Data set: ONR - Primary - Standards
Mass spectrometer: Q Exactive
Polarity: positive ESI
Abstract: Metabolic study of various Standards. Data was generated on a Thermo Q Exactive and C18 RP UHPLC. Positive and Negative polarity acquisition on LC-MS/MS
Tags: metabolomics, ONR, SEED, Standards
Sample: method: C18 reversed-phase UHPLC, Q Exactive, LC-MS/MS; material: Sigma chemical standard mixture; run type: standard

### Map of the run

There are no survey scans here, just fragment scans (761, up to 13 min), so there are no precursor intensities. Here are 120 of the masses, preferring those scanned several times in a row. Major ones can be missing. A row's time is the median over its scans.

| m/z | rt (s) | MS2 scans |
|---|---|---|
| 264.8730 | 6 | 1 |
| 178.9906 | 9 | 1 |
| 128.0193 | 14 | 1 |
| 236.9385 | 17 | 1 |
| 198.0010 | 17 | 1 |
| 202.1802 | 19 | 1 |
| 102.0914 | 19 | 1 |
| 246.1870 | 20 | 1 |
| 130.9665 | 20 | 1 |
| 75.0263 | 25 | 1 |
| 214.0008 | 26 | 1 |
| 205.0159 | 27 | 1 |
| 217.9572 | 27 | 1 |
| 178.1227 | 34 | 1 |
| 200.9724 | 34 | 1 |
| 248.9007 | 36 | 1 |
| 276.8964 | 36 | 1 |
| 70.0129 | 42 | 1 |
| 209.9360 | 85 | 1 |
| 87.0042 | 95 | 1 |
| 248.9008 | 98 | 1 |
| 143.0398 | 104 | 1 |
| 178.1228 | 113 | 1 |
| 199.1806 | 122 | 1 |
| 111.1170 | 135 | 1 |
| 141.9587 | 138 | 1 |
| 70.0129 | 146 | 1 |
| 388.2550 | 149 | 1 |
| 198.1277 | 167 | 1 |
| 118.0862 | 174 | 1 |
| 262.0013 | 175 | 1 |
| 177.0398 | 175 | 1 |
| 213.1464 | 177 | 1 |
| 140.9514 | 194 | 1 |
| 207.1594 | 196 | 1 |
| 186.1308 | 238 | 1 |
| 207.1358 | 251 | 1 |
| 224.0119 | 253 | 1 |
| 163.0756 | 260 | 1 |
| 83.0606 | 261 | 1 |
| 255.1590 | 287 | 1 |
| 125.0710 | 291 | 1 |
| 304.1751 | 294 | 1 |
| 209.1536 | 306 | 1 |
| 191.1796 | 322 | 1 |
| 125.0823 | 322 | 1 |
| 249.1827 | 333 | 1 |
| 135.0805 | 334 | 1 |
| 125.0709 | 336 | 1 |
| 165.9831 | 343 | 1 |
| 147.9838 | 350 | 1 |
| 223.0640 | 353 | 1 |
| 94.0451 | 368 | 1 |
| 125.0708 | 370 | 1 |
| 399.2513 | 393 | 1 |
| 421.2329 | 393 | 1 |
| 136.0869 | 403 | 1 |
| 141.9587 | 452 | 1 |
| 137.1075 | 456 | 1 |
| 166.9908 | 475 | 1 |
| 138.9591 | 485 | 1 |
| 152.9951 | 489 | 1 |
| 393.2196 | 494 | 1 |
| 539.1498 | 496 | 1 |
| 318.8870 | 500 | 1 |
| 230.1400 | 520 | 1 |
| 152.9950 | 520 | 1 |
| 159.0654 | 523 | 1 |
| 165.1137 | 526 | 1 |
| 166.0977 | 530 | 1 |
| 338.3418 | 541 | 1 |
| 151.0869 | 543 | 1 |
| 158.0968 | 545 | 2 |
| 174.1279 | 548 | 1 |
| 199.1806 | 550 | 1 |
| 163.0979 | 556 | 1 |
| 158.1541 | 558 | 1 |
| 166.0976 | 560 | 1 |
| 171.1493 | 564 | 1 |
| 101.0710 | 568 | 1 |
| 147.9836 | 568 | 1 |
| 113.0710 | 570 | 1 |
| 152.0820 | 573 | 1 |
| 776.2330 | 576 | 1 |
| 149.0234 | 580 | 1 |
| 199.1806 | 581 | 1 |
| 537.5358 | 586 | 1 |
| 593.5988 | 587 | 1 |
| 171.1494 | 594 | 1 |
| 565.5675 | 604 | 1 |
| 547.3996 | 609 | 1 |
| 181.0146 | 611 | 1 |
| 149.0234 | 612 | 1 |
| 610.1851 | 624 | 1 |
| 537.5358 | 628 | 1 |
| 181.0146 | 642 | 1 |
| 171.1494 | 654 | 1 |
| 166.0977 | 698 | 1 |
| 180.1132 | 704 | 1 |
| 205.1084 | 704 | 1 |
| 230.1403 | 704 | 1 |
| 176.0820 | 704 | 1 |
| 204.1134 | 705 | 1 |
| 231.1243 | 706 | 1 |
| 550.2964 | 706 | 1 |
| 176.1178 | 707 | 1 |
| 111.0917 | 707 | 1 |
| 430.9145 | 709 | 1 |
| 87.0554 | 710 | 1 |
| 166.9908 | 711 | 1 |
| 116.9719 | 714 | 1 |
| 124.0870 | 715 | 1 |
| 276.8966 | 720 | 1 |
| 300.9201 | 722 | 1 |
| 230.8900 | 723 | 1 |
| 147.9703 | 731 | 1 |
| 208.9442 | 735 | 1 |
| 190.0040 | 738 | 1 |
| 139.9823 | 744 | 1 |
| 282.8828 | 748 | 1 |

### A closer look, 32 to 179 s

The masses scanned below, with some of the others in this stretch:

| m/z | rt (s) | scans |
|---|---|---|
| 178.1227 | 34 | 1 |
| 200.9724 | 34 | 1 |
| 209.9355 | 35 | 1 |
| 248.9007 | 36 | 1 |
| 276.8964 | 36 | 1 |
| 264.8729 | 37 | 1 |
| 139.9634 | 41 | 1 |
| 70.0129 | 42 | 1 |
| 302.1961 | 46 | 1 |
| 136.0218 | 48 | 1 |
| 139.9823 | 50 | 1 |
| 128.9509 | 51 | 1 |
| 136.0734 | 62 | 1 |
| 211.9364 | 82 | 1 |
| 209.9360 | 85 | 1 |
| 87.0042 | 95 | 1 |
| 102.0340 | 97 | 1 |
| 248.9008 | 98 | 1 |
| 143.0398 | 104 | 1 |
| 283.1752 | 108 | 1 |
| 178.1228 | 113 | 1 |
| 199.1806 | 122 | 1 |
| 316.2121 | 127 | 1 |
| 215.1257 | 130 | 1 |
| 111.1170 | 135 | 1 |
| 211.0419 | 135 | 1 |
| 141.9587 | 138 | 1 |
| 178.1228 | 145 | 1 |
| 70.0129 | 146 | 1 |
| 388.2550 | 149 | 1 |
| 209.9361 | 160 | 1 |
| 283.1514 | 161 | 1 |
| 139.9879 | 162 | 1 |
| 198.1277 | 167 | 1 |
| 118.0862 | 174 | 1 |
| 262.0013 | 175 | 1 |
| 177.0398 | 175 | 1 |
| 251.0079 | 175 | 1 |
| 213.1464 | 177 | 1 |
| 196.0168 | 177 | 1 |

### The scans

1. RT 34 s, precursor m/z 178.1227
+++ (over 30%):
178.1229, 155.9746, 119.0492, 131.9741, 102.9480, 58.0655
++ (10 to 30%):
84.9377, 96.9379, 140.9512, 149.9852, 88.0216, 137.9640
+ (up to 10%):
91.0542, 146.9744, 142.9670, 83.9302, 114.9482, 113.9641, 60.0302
The ion is C11H16NO+. Some main peaks are unassigned, so the spectrum may be mixed.

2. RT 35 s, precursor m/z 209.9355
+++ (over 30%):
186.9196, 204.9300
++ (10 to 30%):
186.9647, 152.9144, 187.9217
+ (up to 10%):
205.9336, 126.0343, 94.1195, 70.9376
Likely inorganic or metal-containing ion. Confidence 0.80.

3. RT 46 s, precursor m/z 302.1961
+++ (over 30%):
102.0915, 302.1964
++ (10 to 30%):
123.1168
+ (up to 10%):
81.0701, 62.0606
Tentatively CC1(C)CC(OC(=O)CCC(=O)O)CC(C)(C)N1CCO (C15H27NO5, [M+H]+). Confidence 0.66.
Chance of each structure for C15H27NO5 [M+H]+: CC1(C)CC(OC(=O)CCC(=O)O)CC(C)(C)N1CCO (0.66); CC1(C)CC(O)CC(C)(C)N1CCOC(=O)CCC(=O)O (0.05); CCON1C(C)(C)CC(OC(=O)CCC(=O)O)CC1(C)C (0.04); CC(O)N1C(C)(C)CC(OC(=O)CCC(=O)O)CC1(C)C (0.03); other (0.22)
Peak formulas, by exact mass: 302.1964 precursor; 123.1168 C9H15+; 102.0915 C5H12NO+; 81.0701 C6H9+; 62.0606 C2H8NO+

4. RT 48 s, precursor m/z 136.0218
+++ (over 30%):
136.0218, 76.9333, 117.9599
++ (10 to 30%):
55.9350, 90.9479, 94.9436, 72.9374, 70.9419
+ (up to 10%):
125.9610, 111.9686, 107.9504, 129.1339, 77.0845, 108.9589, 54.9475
Likely inorganic or metal-containing ion. Confidence 0.80.

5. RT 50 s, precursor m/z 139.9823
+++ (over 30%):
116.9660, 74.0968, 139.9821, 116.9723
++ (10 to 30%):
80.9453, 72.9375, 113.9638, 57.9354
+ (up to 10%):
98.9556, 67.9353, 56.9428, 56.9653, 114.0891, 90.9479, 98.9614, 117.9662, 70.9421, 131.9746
Likely inorganic or metal-containing ion. Confidence 0.80.

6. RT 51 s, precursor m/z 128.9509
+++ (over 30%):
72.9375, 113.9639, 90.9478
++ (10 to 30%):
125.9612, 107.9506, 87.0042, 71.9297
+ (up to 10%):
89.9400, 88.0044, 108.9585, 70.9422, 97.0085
Likely inorganic or metal-containing ion. Confidence 0.80.

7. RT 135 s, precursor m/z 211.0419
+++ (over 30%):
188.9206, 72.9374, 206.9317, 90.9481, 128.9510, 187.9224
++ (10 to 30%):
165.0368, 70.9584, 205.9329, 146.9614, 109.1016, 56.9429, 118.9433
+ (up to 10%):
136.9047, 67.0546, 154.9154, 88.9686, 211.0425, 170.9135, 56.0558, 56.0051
Likely inorganic or metal-containing ion. Confidence 0.65.

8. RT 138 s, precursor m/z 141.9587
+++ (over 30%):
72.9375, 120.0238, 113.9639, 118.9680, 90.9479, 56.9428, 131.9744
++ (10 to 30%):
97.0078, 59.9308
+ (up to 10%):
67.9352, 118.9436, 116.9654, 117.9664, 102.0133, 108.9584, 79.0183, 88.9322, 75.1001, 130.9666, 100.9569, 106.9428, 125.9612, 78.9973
Likely inorganic or metal-containing ion. Confidence 0.80.

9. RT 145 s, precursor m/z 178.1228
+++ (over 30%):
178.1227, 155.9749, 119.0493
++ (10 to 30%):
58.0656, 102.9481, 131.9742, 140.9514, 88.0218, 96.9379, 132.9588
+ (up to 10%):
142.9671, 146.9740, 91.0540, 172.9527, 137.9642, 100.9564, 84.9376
The ion is C11H16NO+.

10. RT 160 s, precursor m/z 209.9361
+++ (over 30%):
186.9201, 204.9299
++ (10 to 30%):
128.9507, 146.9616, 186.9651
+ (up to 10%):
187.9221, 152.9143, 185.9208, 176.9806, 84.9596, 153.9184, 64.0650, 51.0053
Likely inorganic or metal-containing ion. Confidence 0.80.

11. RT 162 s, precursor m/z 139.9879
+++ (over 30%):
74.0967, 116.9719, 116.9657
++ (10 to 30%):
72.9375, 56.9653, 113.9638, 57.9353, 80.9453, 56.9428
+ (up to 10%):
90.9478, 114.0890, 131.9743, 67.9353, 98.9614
Likely inorganic or metal-containing ion. Confidence 0.80.

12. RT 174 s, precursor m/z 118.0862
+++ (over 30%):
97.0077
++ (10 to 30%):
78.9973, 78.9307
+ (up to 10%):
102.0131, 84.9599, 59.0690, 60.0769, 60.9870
Best ion formula, uncertain: C5H12NO2+. Some main peaks are unassigned, so the spectrum may be mixed.

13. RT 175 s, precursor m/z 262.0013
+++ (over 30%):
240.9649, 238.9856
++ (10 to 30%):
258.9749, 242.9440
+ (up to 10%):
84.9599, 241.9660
Likely inorganic or metal-containing ion. Confidence 0.80.

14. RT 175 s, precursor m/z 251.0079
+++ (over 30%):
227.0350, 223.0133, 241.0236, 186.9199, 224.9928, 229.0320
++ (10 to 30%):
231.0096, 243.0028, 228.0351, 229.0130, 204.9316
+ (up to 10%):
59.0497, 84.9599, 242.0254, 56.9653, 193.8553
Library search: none. Formula: undetermined. Losses from the precursor: CO to 223.0133.

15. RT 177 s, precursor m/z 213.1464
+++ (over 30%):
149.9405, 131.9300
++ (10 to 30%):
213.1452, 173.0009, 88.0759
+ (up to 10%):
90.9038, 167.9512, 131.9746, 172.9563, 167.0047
Likely inorganic or metal-containing ion. Confidence 0.80.

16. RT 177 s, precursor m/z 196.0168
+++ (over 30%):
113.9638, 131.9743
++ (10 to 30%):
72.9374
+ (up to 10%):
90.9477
Likely inorganic or metal-containing ion. Confidence 0.80.

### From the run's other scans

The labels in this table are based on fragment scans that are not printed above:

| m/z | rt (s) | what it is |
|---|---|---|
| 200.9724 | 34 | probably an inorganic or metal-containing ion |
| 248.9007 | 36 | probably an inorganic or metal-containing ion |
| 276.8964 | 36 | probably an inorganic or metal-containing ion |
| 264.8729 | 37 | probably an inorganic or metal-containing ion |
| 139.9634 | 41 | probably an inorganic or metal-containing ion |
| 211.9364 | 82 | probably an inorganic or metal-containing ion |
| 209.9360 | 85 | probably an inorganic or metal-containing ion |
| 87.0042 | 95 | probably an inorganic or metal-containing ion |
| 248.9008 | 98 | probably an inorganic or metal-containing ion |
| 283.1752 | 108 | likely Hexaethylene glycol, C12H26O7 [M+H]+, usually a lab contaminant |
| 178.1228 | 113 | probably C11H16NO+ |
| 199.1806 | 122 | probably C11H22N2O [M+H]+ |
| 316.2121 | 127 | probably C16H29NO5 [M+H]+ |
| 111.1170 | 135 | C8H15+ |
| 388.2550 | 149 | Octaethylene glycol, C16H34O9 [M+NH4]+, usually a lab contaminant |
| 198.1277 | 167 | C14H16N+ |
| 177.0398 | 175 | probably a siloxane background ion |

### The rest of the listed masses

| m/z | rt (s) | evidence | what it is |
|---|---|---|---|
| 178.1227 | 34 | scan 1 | probably C11H16NO+ (the spectrum may be mixed) |
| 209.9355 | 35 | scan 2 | probably an inorganic or metal-containing ion |
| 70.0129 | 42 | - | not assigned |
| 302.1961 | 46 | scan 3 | tentatively CC1(C)CC(OC(=O)CCC(=O)O)CC(C)(C)N1CCO, C15H27NO5 [M+H]+, usually a lab contaminant |
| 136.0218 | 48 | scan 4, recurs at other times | probably an inorganic or metal-containing ion (perhaps background, or a peak's tail) |
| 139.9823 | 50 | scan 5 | probably an inorganic or metal-containing ion |
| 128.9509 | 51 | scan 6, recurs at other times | probably an inorganic or metal-containing ion (perhaps background, or a peak's tail) |
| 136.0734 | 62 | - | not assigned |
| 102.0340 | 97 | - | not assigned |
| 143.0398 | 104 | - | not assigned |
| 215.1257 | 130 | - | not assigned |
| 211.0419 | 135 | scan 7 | probably an inorganic or metal-containing ion |
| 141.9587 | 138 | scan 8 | probably an inorganic or metal-containing ion |
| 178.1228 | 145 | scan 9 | probably C11H16NO+ |
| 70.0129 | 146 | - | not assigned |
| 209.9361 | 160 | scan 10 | probably an inorganic or metal-containing ion |
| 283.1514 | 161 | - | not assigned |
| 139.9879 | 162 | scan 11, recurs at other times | probably an inorganic or metal-containing ion (perhaps background, or a peak's tail) |
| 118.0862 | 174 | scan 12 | tentatively C5H12NO2+ (the spectrum may be mixed) |
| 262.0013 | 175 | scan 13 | probably an inorganic or metal-containing ion |
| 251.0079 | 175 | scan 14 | not assigned |
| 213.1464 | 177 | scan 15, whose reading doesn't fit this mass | not assigned |
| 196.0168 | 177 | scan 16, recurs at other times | probably an inorganic or metal-containing ion (perhaps background, or a peak's tail) |